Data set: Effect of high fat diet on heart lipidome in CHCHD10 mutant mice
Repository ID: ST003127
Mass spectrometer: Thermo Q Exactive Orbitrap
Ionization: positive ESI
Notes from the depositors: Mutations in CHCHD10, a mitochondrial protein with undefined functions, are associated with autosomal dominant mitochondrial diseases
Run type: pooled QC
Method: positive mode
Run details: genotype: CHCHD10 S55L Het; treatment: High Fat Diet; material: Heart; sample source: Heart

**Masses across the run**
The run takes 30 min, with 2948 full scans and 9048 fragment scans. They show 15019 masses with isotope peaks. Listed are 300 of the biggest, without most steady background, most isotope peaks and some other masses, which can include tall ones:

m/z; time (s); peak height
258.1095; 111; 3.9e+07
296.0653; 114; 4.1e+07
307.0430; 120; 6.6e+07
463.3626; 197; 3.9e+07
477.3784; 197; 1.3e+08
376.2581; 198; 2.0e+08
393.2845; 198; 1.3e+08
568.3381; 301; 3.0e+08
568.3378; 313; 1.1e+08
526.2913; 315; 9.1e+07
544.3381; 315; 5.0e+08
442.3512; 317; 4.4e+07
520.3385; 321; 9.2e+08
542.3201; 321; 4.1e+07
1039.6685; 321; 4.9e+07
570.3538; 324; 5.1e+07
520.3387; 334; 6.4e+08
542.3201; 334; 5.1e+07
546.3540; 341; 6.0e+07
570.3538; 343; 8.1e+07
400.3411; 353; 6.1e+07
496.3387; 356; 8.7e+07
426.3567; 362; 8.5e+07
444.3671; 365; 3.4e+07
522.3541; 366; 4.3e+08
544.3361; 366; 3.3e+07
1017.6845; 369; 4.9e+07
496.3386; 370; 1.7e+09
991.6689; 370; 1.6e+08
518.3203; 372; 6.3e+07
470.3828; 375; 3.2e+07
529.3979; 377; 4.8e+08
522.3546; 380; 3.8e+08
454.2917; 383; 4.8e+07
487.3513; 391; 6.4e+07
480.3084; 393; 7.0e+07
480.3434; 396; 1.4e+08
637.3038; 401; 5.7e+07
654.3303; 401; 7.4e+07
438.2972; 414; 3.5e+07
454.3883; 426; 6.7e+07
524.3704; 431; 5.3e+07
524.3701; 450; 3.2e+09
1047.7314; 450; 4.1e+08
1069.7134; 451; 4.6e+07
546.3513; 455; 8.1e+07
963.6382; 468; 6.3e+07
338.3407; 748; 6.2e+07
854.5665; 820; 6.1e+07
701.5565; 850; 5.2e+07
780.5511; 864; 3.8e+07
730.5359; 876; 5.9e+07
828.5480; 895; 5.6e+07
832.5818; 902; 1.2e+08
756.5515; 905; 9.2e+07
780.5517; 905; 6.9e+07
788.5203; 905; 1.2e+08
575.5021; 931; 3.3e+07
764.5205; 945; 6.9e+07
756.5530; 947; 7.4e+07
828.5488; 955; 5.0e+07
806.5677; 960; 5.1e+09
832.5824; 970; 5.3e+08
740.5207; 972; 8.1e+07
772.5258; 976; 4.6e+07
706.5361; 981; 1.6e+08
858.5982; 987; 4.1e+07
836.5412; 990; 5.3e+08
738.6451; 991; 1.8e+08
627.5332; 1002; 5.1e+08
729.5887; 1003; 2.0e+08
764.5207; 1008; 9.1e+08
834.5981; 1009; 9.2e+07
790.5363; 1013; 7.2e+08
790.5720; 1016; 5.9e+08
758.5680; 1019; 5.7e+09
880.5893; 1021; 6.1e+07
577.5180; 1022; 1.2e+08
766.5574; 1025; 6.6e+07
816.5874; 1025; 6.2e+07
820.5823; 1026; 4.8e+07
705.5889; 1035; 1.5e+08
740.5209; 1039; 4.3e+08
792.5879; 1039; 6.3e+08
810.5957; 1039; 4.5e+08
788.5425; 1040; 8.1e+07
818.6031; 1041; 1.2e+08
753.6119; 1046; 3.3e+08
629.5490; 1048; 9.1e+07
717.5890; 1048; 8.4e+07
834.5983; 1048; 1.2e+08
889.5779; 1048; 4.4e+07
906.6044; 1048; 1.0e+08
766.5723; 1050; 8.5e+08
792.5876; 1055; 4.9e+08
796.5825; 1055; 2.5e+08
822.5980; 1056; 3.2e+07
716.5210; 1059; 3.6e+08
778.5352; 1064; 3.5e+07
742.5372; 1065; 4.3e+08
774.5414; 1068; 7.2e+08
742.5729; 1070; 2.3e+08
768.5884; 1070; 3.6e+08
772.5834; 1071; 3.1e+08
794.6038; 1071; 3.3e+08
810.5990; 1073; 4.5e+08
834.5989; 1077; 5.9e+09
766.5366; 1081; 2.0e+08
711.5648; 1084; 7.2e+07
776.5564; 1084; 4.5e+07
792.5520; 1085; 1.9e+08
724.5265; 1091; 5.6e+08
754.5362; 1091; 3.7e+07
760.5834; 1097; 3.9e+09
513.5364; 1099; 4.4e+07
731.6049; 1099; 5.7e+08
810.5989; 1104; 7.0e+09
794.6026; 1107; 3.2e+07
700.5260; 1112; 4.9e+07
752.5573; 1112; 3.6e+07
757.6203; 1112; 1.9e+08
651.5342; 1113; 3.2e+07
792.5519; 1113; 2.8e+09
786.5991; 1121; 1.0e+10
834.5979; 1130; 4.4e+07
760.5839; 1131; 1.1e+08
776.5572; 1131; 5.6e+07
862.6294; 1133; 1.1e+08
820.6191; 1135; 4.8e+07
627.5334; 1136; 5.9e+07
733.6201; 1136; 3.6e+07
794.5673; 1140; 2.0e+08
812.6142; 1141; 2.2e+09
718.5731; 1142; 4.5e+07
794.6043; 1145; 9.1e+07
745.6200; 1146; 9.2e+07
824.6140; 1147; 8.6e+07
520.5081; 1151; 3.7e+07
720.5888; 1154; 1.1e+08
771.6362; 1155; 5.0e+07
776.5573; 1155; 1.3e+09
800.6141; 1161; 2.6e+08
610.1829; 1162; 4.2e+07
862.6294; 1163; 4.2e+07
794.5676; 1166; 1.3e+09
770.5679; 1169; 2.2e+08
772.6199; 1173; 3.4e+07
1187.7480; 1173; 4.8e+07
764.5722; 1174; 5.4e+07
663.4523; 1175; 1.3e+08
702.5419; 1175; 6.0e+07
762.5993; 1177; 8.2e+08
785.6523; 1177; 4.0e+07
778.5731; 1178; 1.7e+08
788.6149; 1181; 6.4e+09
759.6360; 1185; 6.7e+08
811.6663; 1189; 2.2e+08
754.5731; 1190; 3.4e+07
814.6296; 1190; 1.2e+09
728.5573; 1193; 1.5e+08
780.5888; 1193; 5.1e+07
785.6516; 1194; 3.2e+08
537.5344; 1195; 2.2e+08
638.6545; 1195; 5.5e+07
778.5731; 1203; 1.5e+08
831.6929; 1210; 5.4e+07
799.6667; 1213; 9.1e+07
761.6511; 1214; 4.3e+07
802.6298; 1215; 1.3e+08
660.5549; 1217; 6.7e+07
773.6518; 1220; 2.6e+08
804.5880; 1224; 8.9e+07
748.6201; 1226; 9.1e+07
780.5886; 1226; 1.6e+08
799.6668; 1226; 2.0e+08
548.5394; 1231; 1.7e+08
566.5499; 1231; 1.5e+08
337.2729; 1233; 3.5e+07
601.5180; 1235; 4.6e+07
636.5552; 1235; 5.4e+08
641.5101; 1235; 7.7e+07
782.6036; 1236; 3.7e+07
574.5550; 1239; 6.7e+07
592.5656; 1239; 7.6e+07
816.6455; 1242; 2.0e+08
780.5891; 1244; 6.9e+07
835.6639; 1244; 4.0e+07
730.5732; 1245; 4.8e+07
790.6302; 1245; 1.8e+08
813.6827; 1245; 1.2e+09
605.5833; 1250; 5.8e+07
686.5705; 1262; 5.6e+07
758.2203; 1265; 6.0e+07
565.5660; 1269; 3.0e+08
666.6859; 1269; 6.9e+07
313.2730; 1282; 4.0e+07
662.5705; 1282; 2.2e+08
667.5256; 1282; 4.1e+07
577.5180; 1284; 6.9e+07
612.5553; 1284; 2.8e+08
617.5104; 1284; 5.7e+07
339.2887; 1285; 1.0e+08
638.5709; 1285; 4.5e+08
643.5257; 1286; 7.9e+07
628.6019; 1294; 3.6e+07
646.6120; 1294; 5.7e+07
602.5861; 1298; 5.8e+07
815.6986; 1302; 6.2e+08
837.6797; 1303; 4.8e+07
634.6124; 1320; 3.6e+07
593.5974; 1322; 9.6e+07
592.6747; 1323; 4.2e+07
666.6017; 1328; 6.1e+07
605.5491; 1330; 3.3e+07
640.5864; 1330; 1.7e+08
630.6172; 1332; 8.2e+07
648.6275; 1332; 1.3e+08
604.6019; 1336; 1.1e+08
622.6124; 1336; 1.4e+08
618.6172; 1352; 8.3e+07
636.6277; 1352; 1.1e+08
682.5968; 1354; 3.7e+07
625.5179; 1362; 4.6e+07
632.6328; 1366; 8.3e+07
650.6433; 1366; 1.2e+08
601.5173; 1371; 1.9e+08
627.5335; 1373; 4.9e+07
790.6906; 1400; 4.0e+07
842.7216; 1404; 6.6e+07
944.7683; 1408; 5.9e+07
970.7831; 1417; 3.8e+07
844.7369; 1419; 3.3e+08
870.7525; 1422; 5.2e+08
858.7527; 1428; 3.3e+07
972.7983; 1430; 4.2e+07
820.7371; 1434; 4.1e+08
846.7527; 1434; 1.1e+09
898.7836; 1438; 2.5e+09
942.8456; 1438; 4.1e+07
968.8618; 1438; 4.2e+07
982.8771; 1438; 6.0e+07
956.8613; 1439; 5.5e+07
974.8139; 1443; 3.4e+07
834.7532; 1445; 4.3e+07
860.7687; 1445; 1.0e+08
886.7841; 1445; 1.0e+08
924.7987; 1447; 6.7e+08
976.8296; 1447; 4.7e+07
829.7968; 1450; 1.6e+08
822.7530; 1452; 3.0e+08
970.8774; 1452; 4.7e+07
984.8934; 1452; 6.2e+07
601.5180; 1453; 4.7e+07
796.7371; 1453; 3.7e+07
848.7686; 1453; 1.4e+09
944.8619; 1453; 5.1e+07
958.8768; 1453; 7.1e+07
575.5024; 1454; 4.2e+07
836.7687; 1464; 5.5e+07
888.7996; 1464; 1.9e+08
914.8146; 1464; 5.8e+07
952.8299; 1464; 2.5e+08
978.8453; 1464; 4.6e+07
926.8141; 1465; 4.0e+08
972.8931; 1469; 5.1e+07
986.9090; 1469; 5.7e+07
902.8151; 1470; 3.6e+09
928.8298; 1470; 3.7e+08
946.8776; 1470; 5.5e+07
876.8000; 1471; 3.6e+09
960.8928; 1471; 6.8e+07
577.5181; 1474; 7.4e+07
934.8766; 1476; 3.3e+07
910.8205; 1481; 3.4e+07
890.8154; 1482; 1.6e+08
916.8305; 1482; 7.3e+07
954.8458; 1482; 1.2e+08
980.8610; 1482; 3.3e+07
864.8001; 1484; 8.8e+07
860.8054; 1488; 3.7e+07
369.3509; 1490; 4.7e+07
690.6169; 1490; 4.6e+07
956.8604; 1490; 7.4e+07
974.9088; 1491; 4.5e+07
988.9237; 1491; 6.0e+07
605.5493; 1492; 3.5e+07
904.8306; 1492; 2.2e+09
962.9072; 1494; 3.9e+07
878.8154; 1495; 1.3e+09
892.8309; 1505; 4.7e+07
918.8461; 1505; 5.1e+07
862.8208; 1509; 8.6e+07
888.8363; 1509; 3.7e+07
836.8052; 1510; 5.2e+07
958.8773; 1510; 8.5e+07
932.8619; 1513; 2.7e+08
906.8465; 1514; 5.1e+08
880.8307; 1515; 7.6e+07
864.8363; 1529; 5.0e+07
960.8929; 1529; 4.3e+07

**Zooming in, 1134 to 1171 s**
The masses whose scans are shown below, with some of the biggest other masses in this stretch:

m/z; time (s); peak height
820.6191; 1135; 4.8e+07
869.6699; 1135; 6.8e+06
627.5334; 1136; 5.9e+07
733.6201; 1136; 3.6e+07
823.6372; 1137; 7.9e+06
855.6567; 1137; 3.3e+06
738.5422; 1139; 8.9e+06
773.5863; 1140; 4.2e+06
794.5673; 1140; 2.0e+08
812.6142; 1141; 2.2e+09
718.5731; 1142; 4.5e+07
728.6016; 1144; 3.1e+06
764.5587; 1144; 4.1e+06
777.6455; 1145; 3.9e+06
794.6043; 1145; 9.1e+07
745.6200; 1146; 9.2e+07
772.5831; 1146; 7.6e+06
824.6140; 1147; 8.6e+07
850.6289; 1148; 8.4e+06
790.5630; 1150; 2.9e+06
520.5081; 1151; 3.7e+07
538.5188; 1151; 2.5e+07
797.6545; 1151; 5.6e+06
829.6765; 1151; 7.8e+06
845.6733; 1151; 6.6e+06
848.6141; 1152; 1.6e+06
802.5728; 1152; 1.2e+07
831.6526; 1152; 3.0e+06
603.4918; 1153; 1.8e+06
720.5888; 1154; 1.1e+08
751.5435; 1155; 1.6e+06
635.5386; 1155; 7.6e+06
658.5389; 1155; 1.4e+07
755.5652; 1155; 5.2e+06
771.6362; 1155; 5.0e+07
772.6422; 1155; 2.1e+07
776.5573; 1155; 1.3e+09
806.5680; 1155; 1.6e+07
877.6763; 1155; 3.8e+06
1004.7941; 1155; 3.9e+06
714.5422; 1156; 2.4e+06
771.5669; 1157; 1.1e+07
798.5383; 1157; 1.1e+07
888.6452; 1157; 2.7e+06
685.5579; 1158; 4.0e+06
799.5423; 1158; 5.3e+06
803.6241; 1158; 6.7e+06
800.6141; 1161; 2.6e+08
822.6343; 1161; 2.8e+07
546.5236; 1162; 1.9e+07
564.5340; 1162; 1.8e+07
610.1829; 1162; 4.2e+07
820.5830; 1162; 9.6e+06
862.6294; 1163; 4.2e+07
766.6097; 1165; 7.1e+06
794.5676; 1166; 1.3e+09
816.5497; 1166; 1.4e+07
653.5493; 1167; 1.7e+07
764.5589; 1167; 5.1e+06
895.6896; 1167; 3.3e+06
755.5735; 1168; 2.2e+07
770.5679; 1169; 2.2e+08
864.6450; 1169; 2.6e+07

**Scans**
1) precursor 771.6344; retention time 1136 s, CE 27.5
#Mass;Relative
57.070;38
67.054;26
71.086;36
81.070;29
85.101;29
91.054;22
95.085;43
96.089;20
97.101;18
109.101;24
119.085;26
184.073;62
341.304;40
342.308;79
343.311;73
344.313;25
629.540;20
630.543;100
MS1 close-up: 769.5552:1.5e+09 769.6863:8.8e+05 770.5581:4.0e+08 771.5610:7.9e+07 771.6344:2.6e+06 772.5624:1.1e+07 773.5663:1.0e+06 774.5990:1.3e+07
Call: Low-mass fragments fit 119.085 C9H11+, 109.101 C8H13+, 97.101 C7H13+, 95.085 C7H11+, 91.054 C7H7+, 85.101 C6H13+, 81.070 C6H9+, 71.086 C5H11+, 67.054 C5H7+, 57.070 C4H9+. Often a marker: 91.054 (benzyl or tropylium); isomers are possible. The spectrum may be mixed.

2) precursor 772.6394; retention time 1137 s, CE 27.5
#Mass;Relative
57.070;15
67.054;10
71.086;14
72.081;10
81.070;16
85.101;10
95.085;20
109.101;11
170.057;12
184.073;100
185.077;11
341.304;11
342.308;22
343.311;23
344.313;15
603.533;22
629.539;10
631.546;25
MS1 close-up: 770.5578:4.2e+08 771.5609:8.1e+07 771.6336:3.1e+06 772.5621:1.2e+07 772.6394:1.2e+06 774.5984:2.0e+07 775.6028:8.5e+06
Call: Low-mass fragments fit 109.101 C8H13+, 95.085 C7H11+, 85.101 C6H13+, 81.070 C6H9+, 72.081 C4H10N+, 71.086 C5H11+, 67.054 C5H7+, 57.070 C4H9+. The spectrum may be mixed.

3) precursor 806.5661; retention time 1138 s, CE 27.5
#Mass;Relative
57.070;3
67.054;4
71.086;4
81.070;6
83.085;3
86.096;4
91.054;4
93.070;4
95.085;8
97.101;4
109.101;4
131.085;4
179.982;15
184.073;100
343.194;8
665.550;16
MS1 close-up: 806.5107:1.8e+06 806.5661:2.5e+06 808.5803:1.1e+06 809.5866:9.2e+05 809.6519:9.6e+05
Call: The ion is C46H81NO8P+. (p = 0.99). Likely class: Glycerophospholipids.
Peak assignments:
m/z 67.054 C5H7+
m/z 81.070 C6H9+
m/z 86.096 C5H12N+
m/z 95.085 C7H11+
m/z 665.550 C44H73O4+

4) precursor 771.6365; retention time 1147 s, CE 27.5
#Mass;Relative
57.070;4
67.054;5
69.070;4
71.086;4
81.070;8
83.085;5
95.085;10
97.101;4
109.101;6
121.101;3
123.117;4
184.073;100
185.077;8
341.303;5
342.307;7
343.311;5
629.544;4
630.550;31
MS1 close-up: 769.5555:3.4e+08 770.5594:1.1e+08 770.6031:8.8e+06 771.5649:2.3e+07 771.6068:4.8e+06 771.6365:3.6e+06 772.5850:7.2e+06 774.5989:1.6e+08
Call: Probably SM 39:2;O2, C44H87N2O6P, as [M+H]+. A better scan would help confirm this. (p = 0.86) The spectrum may be mixed.
Peak assignments:
m/z 57.070 C4H9+
m/z 67.054 C5H7+
m/z 71.086 C5H11+
m/z 81.070 C6H9+
m/z 83.085 C6H11+
m/z 95.085 C7H11+
m/z 109.101 C8H13+
m/z 341.303 C21H41O3+

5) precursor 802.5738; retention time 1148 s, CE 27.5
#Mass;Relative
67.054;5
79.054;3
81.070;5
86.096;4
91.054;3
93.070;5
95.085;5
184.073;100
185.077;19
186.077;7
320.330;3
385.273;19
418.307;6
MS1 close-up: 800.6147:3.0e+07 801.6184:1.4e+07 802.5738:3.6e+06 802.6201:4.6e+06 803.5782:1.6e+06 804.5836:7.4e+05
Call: Tentative composition C47H81NO7P+. (p = 0.82) The spectrum may be mixed.
Peak assignments:
m/z 67.054 C5H7+
m/z 81.070 C6H9+
m/z 93.070 C7H9+
m/z 95.085 C7H11+
m/z 385.273 C25H37O3+
m/z 418.307 C22H45NO4P+

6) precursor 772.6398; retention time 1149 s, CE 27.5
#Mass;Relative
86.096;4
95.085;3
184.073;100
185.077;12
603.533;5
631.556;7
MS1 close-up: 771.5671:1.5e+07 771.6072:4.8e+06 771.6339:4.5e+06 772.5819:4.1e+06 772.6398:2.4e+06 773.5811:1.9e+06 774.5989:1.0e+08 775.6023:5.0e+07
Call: Probably SM 39:2;O2, C44H87N2O6P, as [M+H]+. The selected precursor is its M+1 isotope peak. (p = 0.89) The spectrum may be mixed.

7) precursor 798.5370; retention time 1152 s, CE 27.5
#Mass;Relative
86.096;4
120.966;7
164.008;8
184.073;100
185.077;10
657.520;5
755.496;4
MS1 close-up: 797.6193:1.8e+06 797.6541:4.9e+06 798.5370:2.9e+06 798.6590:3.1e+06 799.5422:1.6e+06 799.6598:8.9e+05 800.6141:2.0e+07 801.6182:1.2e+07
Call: Tentative composition C45H78NNaO7P+. (p = 0.85) The spectrum may be mixed.
Peak assignments:
m/z 164.008 C2H8NNaO4P+
m/z 657.520 C43H70NaO3+

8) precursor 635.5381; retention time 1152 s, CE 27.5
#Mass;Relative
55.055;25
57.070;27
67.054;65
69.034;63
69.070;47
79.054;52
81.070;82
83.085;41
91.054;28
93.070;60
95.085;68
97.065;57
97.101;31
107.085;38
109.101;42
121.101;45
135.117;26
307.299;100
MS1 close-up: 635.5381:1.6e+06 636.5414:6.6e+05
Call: Tentative composition C43H71O3+.
Peak assignments:
m/z 55.055 C4H7+
m/z 57.070 C4H9+
m/z 67.054 C5H7+
m/z 69.034 C4H5O+
m/z 69.070 C5H9+
m/z 79.054 C6H7+
m/z 81.070 C6H9+
m/z 83.085 C6H11+
m/z 91.054 C7H7+
m/z 93.070 C7H9+
m/z 95.085 C7H11+
m/z 97.065 C6H9O+
m/z 97.101 C7H13+
m/z 107.085 C8H11+
m/z 109.101 C8H13+
m/z 121.101 C9H13+
m/z 135.117 C10H15+
m/z 307.299 C21H39O+

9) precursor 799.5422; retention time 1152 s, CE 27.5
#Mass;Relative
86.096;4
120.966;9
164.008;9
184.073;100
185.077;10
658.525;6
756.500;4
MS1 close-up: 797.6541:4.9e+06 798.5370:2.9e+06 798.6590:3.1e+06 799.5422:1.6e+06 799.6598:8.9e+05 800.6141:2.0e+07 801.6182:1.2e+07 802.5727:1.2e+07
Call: Tentative composition C45H78NNaO7P+. (p = 0.83) Likely class: Glycerophospholipids. The selected precursor is its M+1 isotope peak.

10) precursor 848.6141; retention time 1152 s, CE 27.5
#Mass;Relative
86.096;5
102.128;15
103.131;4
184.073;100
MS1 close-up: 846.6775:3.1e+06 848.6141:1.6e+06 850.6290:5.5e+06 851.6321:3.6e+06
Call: The ion is C49H87NO8P+. (p = 0.99).
Peak assignments:
m/z 86.096 C5H12N+
m/z 102.128 C6H16N+

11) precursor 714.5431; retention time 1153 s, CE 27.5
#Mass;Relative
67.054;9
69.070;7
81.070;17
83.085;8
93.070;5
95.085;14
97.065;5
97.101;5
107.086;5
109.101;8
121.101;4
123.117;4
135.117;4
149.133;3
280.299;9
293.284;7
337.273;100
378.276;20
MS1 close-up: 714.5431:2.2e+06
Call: The ion is C40H77NO7P+. (p = 0.98).
Peak assignments:
m/z 67.054 C5H7+
m/z 69.070 C5H9+
m/z 81.070 C6H9+
m/z 83.085 C6H11+
m/z 93.070 C7H9+
m/z 95.085 C7H11+
m/z 97.065 C6H9O+
m/z 97.101 C7H13+
m/z 107.086 C8H11+
m/z 109.101 C8H13+
m/z 121.101 C9H13+
m/z 123.117 C9H15+
m/z 135.117 C10H15+
m/z 280.299 C19H38N+
m/z 293.284 C20H37O+
m/z 337.273 C21H37O3+
m/z 378.276 C19H41NO4P+

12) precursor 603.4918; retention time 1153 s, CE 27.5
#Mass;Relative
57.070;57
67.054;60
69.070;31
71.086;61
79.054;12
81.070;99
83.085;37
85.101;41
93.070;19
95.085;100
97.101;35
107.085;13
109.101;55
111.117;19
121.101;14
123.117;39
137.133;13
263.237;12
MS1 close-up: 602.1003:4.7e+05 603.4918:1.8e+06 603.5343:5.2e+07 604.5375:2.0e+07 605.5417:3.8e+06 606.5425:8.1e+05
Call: Tentative composition C36H68NaO5+. The spectrum may be mixed.
Peak assignments:
m/z 57.070 C4H9+
m/z 67.054 C5H7+
m/z 69.070 C5H9+
m/z 71.086 C5H11+
m/z 79.054 C6H7+
m/z 81.070 C6H9+
m/z 83.085 C6H11+
m/z 85.101 C6H13+
m/z 93.070 C7H9+
m/z 95.085 C7H11+
m/z 97.101 C7H13+
m/z 107.085 C8H11+
m/z 109.101 C8H13+
m/z 111.117 C8H15+
m/z 121.101 C9H13+
m/z 123.117 C9H15+
m/z 137.133 C10H17+
m/z 263.237 C18H31O+

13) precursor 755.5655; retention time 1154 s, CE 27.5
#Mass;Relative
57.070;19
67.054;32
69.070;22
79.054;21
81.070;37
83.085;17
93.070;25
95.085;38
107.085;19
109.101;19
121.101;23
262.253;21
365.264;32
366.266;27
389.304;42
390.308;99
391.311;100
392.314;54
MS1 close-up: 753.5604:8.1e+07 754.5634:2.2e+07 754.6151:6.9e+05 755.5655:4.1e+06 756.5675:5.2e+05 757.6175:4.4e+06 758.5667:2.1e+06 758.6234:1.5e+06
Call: Low-mass fragments fit 121.101 C9H13+, 109.101 C8H13+, 107.085 C8H11+, 95.085 C7H11+, 93.070 C7H9+, 83.085 C6H11+, 81.070 C6H9+, 79.054 C6H7+, 69.070 C5H9+, 67.054 C5H7+, 57.070 C4H9+.

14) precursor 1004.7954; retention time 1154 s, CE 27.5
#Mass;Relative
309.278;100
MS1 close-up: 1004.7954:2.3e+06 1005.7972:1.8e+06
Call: Ion C56H110NO13+, likely [M+NH4]+ of C56H106O13; structure open. (p = 0.75).
Peak assignments:
m/z 309.278 C20H37O2+
Chance of each structure for C56H106O13 [M+NH4]+:
CCCCCCCCC=CCCCCCCCC(=O)OCCOCCOCCOCCOCCOCCOCCOCCOCCOCCOC(=O)CCCCCCCC=CCCCCCCCC (in silico) (14%)
something else (86%)

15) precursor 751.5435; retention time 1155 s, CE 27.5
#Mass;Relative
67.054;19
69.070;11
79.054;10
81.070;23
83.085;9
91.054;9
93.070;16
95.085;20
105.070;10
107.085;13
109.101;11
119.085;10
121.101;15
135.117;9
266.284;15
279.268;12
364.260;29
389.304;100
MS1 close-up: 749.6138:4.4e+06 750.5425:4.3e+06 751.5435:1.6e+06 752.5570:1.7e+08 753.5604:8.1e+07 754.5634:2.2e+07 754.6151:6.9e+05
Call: Tentative composition C43H77NO7P+. The selected precursor is its M+1 isotope peak. (p = 0.81)

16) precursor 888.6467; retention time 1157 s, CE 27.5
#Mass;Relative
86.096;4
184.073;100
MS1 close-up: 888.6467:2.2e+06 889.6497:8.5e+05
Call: [M+H]+ of PC 44:7, C52H90NO8P. (p = 1.00).
Peak assignments:
m/z 86.096 C5H12N+

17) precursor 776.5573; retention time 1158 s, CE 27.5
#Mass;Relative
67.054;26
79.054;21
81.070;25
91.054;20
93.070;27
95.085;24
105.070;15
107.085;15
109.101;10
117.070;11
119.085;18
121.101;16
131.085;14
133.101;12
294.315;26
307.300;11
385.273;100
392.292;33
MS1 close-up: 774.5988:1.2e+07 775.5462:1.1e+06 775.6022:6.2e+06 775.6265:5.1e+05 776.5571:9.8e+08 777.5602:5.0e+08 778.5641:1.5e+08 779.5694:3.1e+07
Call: The ion is C45H79NO7P+. (p = 0.99).
Peak assignments:
m/z 67.054 C5H7+
m/z 79.054 C6H7+
m/z 81.070 C6H9+
m/z 91.054 C7H7+
m/z 93.070 C7H9+
m/z 95.085 C7H11+
m/z 105.070 C8H9+
m/z 107.085 C8H11+
m/z 109.101 C8H13+
m/z 117.070 C9H9+
m/z 119.085 C9H11+
m/z 121.101 C9H13+
m/z 131.085 C10H11+
m/z 133.101 C10H13+
m/z 294.315 C20H40N+
m/z 307.300 C21H39O+
m/z 385.273 C25H37O3+
m/z 392.292 C20H43NO4P+

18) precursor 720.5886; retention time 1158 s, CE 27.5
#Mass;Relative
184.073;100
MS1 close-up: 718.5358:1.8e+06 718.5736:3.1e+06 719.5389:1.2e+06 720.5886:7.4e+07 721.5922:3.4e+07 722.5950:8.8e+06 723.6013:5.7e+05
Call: The ion is C40H83NO7P+. (p = 1.00) Likely class: Glycerophospholipids.

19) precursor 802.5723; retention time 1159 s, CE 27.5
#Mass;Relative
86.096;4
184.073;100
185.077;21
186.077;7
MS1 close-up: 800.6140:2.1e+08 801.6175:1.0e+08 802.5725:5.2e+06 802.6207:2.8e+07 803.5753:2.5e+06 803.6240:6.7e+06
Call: The ion is C47H81NO7P+. (p = 0.94) Likely class: Glycerophospholipids. A better scan would help confirm this. The spectrum may be mixed.

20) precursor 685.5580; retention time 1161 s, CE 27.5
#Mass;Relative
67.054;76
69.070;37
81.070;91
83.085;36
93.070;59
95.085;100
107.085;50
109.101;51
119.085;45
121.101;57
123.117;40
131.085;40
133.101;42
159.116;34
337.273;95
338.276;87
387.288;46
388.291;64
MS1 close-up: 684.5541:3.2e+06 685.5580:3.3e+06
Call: Low-mass fragments fit 159.116 C12H15+, 133.101 C10H13+, 131.085 C10H11+, 123.117 C9H15+, 121.101 C9H13+, 119.085 C9H11+, 109.101 C8H13+, 107.085 C8H11+, 95.085 C7H11+, 93.070 C7H9+, 83.085 C6H11+, 81.070 C6H9+, 69.070 C5H9+, 67.054 C5H7+.

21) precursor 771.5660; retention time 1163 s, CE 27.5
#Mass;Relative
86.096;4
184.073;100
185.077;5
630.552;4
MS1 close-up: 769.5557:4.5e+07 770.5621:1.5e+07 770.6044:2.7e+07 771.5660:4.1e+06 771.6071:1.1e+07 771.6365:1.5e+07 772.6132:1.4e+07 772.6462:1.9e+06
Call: Probably PC 34:4, C42H76NO8P, as [M+NH4]+. (p = 0.79) The spectrum may be mixed.

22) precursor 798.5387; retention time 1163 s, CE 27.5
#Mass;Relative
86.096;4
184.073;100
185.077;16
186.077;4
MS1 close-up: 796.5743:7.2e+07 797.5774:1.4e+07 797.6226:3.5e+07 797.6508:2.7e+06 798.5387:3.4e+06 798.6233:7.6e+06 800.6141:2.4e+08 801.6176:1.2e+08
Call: Probably PC 34:1, C42H82NO8P, as [M+K]+. This ion alone may not settle the call. (p = 0.82) The spectrum may be mixed.

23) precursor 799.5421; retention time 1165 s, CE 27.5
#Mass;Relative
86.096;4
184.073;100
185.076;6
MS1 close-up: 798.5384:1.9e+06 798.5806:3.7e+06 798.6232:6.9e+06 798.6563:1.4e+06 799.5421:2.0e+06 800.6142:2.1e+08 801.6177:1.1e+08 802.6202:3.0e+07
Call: Tentative composition C45H78NNaO7P+. (p = 0.83) Likely class: Glycerophospholipids. The selected precursor is its M+1 isotope peak.

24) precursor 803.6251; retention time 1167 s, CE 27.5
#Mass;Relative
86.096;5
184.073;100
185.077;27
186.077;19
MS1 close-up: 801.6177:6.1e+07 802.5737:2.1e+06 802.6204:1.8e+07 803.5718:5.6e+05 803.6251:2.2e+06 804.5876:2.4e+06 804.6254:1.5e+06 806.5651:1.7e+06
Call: Tentative composition C44H88N2O8P+. This ion alone may not settle the call. (p = 0.84).
Peak assignments:
m/z 86.096 C5H12N+

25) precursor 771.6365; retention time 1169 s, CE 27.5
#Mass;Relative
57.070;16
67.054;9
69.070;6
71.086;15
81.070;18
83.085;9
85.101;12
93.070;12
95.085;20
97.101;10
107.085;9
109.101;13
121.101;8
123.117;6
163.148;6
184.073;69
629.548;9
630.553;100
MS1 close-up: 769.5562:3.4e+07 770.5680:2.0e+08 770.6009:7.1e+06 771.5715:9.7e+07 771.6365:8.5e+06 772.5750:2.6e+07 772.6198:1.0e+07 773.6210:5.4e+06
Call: The ion is C44H88N2O6P+. A better scan would help confirm this. (p = 0.91) The spectrum may be mixed.
Peak assignments:
m/z 57.070 C4H9+
m/z 67.054 C5H7+
m/z 69.070 C5H9+
m/z 71.086 C5H11+
m/z 81.070 C6H9+
m/z 83.085 C6H11+
m/z 85.101 C6H13+
m/z 93.070 C7H9+
m/z 95.085 C7H11+
m/z 97.101 C7H13+
m/z 107.085 C8H11+
m/z 109.101 C8H13+
m/z 121.101 C9H13+
m/z 123.117 C9H15+
m/z 163.148 C12H19+

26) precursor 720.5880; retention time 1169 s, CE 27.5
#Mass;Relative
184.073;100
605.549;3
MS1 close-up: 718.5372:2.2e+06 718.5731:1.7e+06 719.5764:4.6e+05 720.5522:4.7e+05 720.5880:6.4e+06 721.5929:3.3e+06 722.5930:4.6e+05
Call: Probably PC O-32:0, C40H82NO7P, as [M+H]+. (p = 0.72)

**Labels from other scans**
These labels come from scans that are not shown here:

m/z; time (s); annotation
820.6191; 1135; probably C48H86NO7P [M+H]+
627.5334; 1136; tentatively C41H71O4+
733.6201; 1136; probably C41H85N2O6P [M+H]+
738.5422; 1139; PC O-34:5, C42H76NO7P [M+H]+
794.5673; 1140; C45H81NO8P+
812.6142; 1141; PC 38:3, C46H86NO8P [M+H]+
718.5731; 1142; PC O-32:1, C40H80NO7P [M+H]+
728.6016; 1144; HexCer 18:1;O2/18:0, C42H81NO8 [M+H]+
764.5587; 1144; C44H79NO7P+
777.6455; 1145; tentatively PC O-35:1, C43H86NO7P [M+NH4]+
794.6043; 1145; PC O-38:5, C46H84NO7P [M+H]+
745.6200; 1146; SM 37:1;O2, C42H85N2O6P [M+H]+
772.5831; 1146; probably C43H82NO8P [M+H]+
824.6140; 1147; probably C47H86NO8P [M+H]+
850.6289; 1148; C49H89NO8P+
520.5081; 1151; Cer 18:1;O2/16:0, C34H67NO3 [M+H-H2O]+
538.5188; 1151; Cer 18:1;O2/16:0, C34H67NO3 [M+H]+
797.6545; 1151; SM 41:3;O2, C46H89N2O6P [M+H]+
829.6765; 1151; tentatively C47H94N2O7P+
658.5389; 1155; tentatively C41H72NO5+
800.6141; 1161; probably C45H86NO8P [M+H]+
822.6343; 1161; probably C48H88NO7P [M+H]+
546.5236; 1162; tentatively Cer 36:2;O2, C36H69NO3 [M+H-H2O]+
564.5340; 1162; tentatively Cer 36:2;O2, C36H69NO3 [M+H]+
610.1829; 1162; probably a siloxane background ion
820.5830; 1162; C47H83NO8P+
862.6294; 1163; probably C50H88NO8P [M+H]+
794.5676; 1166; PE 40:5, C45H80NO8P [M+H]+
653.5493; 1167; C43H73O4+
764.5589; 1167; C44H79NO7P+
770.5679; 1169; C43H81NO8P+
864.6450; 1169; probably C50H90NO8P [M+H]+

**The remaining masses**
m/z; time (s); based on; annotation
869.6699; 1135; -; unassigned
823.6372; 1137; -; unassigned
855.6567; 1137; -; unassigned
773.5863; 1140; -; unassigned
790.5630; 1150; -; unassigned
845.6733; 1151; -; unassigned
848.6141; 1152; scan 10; C49H87NO8P+
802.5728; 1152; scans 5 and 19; tentatively C47H81NO7P+ (the spectrum may be mixed)
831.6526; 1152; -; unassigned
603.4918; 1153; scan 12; tentatively C36H68NaO5+ (the spectrum may be mixed)
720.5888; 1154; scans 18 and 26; likely PC O-32:0, C40H82NO7P [M+H]+
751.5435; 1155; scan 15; perhaps an isotope peak of C43H77NO7P+
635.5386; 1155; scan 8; tentatively C43H71O3+
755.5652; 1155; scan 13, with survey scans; probably an isotope peak of 752.5570
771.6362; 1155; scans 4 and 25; likely SM 39:2;O2, C44H87N2O6P [M+H]+ (the spectrum may be mixed)
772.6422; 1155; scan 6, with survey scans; probably an isotope peak of 771.6362
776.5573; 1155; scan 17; C45H79NO7P+
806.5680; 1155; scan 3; C46H81NO8P+
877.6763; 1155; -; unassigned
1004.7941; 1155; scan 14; probably C56H106O13 [M+NH4]+
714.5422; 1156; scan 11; C40H77NO7P+
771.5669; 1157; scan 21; likely PC 34:4, C42H76NO8P [M+NH4]+ (the spectrum may be mixed)
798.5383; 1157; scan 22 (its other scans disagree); likely PC 34:1, C42H82NO8P [M+K]+ (the spectrum may be mixed)
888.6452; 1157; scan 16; PC 44:7, C52H90NO8P [M+H]+
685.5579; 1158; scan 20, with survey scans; probably an isotope peak of 684.5544
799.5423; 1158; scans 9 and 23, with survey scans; probably an isotope peak of 798.5383
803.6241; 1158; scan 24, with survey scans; probably an isotope peak of 800.6141, and not the ion that its scan alone suggests
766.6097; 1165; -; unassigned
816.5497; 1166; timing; probably [M+Na]+ of the molecule that gives 794.5676 (PE 40:5)
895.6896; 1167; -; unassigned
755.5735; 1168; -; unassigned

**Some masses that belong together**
- At 1166 s, 2 masses probably come from one molecule, PE 40:5 (C45H80NO8P): 794.5676 [M+H]+ and 816.5497 [M+Na]+.